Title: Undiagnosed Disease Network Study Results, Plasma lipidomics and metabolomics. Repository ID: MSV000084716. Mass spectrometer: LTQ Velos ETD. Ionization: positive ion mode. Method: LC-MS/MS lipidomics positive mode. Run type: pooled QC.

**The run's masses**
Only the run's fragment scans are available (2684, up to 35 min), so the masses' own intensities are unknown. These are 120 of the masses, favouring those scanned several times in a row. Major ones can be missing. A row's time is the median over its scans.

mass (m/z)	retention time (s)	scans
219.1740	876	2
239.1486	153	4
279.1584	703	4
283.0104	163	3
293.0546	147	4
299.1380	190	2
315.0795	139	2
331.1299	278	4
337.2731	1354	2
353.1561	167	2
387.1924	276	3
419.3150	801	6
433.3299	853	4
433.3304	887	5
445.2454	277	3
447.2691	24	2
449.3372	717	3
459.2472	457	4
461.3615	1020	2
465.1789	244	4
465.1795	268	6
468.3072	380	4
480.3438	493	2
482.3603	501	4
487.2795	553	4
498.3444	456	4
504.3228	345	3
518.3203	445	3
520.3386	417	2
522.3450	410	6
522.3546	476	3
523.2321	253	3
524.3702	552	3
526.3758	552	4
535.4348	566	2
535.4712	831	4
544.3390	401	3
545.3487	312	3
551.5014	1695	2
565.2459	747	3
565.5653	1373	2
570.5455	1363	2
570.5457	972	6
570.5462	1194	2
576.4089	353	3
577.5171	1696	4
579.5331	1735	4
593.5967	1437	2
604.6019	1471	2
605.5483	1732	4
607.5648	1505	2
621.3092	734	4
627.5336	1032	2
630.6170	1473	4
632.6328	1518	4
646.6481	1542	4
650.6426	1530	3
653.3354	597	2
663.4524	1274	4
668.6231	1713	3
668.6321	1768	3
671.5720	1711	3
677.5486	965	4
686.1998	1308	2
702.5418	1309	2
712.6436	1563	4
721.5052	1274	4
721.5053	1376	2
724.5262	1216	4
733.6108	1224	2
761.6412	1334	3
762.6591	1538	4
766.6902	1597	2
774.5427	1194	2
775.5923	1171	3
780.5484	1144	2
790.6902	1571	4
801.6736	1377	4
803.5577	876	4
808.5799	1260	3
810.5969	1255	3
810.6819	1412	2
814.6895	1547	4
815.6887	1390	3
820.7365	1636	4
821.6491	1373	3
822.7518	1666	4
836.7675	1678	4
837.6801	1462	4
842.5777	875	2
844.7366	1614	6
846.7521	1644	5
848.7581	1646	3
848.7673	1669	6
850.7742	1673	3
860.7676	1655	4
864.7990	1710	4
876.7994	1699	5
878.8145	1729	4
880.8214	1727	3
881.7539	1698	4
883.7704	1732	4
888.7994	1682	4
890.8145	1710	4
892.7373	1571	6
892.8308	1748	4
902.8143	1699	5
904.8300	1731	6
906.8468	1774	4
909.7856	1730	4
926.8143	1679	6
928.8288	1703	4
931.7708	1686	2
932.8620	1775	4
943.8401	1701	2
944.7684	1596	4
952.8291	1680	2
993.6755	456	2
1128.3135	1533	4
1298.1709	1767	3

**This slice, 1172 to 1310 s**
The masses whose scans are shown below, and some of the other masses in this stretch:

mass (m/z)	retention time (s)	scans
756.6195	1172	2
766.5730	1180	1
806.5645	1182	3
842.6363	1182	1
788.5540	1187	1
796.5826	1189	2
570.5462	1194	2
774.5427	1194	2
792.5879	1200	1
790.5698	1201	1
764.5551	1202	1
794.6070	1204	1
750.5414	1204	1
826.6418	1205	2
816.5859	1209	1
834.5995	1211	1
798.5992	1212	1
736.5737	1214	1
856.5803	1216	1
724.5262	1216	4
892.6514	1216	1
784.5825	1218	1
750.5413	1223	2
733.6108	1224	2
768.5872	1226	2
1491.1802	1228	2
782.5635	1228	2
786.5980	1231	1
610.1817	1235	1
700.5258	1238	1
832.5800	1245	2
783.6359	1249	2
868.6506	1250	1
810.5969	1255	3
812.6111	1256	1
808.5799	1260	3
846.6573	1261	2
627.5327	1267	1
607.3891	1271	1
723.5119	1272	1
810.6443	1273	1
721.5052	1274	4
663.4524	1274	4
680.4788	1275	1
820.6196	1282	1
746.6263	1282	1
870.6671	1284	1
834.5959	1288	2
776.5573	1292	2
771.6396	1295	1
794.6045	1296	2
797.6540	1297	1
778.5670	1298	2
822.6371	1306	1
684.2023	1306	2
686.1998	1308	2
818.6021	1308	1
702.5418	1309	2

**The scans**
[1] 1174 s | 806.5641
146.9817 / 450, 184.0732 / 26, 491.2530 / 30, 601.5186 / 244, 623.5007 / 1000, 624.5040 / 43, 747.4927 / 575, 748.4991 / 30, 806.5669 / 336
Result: Precursor loses C3H9N to 747.4927. Assigned product ions: 747.4927 C41H73NaO8P+, 146.9817 C2H5NaO4P+. Tentative composition C44H82NNaO8P+. Estimated probability 0.74. Likely class: Glycerophospholipids.

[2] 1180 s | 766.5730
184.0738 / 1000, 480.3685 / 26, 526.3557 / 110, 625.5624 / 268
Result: ether phosphatidylcholine; PC O-36:5; C44H80NO7P; [M+H]+.

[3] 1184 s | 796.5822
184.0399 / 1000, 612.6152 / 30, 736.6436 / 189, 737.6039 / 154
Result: Likely the lipid PE 40:4 (C45H82NO8P, [M+H]+). This scan alone may not settle the call. Estimated probability 0.82.

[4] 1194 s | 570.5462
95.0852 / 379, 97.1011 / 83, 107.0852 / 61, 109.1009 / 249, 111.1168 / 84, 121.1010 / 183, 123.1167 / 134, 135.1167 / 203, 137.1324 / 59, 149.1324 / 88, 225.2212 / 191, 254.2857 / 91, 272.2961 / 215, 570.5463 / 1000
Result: By mass alone: 135.1167 C10H15+, 123.1167 C9H15+, 121.1010 C9H13+, 109.1009 C8H13+, 95.0852 C7H11+. No confident formula. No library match.

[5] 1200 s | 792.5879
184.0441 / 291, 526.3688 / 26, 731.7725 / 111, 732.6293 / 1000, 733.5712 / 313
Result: Tentative composition C46H83NO7P+. This scan alone may not settle the call. Some main peaks are unassigned, so the spectrum may be mixed.

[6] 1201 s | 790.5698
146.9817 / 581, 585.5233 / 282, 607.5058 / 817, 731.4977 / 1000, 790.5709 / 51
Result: Precursor loses C3H9N to 731.4977. Fragments: 731.4977 C41H73NaO7P+, 146.9817 C2H5NaO4P+. Likely formula C44H82NO7P ([M+Na]+, ion C44H82NNaO7P+). Estimated probability 0.75. Likely class: Glycerophospholipids.

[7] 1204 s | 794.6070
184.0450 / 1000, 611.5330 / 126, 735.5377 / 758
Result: Tentative composition C46H85NO7P+. This scan alone may not settle the call.

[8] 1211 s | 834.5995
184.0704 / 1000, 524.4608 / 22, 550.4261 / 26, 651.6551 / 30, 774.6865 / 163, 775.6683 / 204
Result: Composition C48H85NO8P+; not identified further.

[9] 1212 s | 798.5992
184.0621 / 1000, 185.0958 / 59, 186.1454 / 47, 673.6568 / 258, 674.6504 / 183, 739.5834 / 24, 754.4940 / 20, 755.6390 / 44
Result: Tentative composition C45H85NO8P+. This scan alone may not settle the call.

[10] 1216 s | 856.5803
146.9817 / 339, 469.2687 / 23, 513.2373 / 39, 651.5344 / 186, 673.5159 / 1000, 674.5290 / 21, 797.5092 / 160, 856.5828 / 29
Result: Precursor loses C3H9N to 797.5092. Fragments: 797.5092 C45H75NaO8P+, 651.5344 C43H71O4+, 146.9817 C2H5NaO4P+. Tentatively the lipid PC 40:6 (C48H84NO8P, [M+Na]+). Estimated probability 0.61.

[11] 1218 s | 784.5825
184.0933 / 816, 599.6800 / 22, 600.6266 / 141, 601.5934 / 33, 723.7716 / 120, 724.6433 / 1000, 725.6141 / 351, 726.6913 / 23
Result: Tentative composition C44H83NO8P+. This scan alone may not settle the call.

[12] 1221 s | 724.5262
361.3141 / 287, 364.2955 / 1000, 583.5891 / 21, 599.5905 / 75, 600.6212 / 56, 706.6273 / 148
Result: Likely the lipid PE 36:3 (C41H76NO8P, [M+H-H2O]+). This scan alone may not settle the call. Estimated probability 0.76.

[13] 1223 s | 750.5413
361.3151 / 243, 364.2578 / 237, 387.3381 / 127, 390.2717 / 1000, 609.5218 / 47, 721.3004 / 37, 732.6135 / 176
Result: Tentative composition C43H77NO7P+. This scan alone may not settle the call.

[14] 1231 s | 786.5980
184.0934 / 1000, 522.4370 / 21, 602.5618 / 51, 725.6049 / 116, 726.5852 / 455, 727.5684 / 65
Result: Tentative composition C44H85NO8P+. This scan alone may not settle the call.

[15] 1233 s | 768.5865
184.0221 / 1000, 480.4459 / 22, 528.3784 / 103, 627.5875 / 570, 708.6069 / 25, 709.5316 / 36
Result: Tentative composition C44H83NO7P+. This scan alone may not settle the call. Some main peaks are unassigned, so the spectrum may be mixed.

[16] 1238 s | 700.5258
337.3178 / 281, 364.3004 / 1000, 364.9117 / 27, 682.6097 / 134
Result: Likely the lipid PE 34:1 (C39H76NO8P, [M+H-H2O]+). This scan alone may not settle the call. Estimated probability 0.73.

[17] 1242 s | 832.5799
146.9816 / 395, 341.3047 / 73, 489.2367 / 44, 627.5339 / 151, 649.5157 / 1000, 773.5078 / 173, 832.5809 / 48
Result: Precursor loses C3H9N to 773.5078. Assigned ions: 773.5078 C43H75NaO8P+, 341.3047 C21H41O3+, 146.9816 C2H5NaO4P+. Tentatively the lipid PC 38:4 (C46H84NO8P, [M+Na]+). Estimated probability 0.50.

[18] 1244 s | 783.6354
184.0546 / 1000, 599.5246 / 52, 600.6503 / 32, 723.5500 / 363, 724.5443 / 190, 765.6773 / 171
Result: Composition C45H88N2O6P+; not identified further. This scan alone may not settle the call. Some main peaks are unassigned, so the spectrum may be mixed.

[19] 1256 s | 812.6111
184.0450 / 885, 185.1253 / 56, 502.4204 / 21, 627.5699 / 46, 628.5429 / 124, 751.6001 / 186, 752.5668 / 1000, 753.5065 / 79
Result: Tentative composition C44H88NNaO8P+. Estimated probability 0.69. Likely class: Glycerophospholipids. This scan alone may not settle the call.

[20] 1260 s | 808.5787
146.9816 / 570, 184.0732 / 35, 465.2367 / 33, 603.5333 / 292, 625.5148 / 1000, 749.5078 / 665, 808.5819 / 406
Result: Precursor loses C3H9N to 749.5078. Assigned product ions: 749.5078 C41H75NaO8P+, 146.9816 C2H5NaO4P+. Tentative composition C44H84NNaO8P+. Estimated probability 0.64. Likely class: Glycerophospholipids.

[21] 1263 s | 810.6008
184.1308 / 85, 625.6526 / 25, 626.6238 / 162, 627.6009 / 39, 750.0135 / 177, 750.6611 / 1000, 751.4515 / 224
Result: Tentative composition C46H85NO8P+. This scan alone may not settle the call. Some main peaks are unassigned, so the spectrum may be mixed.

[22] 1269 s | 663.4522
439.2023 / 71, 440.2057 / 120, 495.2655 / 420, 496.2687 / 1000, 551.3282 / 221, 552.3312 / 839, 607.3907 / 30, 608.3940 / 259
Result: Fragments: 551.3282 C34H48O4P+, 495.2655 C30H40O4P+, 439.2023 C26H32O4P+. [M+H]+ of C42H63O4P, probably Tris(2,4-di-tert-butylphenyl)phosphate, CC(C)(C)c1ccc(OP(=O)(Oc2ccc(C(C)(C)C)cc2C(C)(C)C)Oc2ccc(C(C)(C)C)cc2C(C)(C)C)c(C(C)(C)C)c1.

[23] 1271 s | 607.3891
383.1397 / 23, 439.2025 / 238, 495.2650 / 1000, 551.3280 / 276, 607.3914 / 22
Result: Precursor loses C4H8 to 551.3280. Fragments: 551.3280 C34H48O4P+, 495.2650 C30H40O4P+, 439.2025 C26H32O4P+. Likely formula C38H55O4P ([M+H]+, ion C38H56O4P+). Estimated probability 0.88. Likely class: Organic phosphoric acids and derivatives.
Chance of each structure for C38H55O4P [M+H]+:
- CC(C)(C)c1ccc(OP(=O)(Oc2ccc(C(C)(C)C)cc2C(C)(C)C)Oc2ccc(C(C)(C)C)cc2C(C)(C)C)cc1 (in silico) 0.16
- (2-tert-butylphenyl) bis(2,4-ditert-butylphenyl) phosphate, CC(C)(C)c1ccc(OP(=O)(Oc2ccccc2C(C)(C)C)Oc2ccc(C(C)(C)C)cc2C(C)(C)C)c(C(C)(C)C)c1 0.04
- not listed 0.80

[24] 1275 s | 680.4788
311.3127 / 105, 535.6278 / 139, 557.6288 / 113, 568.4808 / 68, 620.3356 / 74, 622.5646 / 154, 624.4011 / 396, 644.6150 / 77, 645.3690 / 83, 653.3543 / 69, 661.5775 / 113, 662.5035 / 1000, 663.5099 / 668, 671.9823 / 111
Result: Tentative composition C42H67NO4P+. Another ion of the same compound would help confirm this. Some main peaks are unassigned, so the spectrum may be mixed.

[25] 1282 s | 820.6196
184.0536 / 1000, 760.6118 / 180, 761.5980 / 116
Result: Tentative composition C48H87NO7P+. This scan alone may not settle the call.

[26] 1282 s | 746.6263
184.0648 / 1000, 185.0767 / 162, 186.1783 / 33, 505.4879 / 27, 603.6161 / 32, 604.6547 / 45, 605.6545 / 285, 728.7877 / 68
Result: Tentative composition C42H86N2O6P+. What was isolated is the M+1 isotope of that ion. Estimated probability 0.61.

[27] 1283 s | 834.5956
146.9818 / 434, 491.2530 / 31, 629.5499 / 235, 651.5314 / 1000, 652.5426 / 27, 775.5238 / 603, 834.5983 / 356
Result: Precursor loses C3H9N to 775.5238. Fragments: 775.5238 C43H77NaO8P+, 629.5499 C41H73O4+, 146.9818 C2H5NaO4P+. Tentative composition C46H86NNaO8P+. Estimated probability 0.59. Likely class: Glycerophospholipids.

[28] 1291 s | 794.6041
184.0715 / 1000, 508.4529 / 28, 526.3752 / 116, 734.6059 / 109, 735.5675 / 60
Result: Tentative composition C46H85NO7P+.

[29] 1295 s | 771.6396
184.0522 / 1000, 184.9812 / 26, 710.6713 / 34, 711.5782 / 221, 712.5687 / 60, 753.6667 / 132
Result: Likely the lipid SM 39:2;O2 (C44H87N2O6P, [M+H]+). This scan alone may not settle the call. Estimated probability 0.71.

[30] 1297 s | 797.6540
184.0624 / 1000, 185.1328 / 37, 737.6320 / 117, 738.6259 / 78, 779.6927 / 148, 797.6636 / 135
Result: Precursor loses C2H4O2 to 737.6320. Tentatively the lipid SM 41:3;O2 (C46H89N2O6P, [M+H]+). This scan alone may not settle the call. Estimated probability 0.67.

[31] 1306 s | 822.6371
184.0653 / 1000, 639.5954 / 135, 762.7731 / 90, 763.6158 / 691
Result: Tentative composition C48H89NO7P+. This scan alone may not settle the call. Estimated probability 0.73.

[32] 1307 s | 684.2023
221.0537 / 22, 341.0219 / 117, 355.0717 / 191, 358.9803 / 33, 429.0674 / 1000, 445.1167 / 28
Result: Reads as siloxane background ion. This scan alone may not settle the call. Estimated probability 0.93.

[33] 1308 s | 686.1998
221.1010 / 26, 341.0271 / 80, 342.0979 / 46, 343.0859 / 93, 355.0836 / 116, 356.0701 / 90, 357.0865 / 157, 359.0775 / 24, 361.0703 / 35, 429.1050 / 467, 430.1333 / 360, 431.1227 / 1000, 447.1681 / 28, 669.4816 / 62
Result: Reads as siloxane background ion. This scan alone may not settle the call. Estimated probability 0.93.

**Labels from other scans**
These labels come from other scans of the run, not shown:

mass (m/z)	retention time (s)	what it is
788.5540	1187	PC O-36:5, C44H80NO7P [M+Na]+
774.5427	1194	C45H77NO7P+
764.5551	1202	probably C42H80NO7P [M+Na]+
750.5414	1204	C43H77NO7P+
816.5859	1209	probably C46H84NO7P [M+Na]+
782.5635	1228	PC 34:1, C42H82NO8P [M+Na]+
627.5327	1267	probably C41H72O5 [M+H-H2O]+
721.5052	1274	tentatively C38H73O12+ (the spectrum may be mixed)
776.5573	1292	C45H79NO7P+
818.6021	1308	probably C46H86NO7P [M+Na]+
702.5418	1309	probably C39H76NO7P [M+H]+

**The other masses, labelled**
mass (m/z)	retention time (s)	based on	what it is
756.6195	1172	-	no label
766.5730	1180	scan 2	PC O-36:5, C44H80NO7P [M+H]+
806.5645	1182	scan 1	tentatively C44H82NNaO8P+
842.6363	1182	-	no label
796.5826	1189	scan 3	likely PE 40:4, C45H82NO8P [M+H]+
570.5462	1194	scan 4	no label
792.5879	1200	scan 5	tentatively C46H83NO7P+ (the spectrum may be mixed)
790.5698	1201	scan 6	probably C44H82NO7P [M+Na]+
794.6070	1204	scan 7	tentatively C46H85NO7P+
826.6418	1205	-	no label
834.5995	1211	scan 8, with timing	probably [M+H]+ of the molecule that gives 856.5803 (tentatively PC 40:6)
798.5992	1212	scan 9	tentatively C45H85NO8P+
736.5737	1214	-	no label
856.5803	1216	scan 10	tentatively PC 40:6, C48H84NO8P [M+Na]+
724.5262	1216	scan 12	likely PE 36:3, C41H76NO8P [M+H-H2O]+
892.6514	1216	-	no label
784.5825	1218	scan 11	tentatively C44H83NO8P+
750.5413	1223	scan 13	tentatively C43H77NO7P+
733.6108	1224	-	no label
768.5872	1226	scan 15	tentatively C44H83NO7P+ (the spectrum may be mixed)
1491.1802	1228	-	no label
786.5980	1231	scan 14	tentatively C44H85NO8P+
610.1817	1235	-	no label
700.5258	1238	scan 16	likely PE 34:1, C39H76NO8P [M+H-H2O]+
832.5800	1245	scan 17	tentatively PC 38:4, C46H84NO8P [M+Na]+
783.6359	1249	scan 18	probably C45H88N2O6P+ (the spectrum may be mixed)
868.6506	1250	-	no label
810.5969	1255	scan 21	tentatively C46H85NO8P+ (the spectrum may be mixed)
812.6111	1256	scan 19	tentatively C44H88NNaO8P+
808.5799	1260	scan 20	tentatively C44H84NNaO8P+
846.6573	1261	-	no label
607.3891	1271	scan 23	probably C38H55O4P [M+H]+
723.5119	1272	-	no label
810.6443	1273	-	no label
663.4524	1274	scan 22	likely Tris(2,4-di-tert-butylphenyl)phosphate, C42H63O4P [M+H]+, usually a lab contaminant
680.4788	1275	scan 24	tentatively C42H67NO4P+ (the spectrum may be mixed)
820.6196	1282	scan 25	tentatively C48H87NO7P+
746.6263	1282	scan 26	perhaps an isotope peak of C42H86N2O6P+
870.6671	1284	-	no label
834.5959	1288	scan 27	tentatively C46H86NNaO8P+
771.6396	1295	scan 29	likely SM 39:2;O2, C44H87N2O6P [M+H]+
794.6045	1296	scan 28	tentatively C46H85NO7P+
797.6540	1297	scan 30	tentatively SM 41:3;O2, C46H89N2O6P [M+H]+
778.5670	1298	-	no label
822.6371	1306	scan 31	tentatively C48H89NO7P+
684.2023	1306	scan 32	probably a siloxane background ion
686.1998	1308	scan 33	probably a siloxane background ion

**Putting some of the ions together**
- At 1216 s, 2 masses probably come from one molecule, tentatively PC 40:6 (C48H84NO8P): 856.5803 [M+Na]+ and 834.5995 [M+H]+.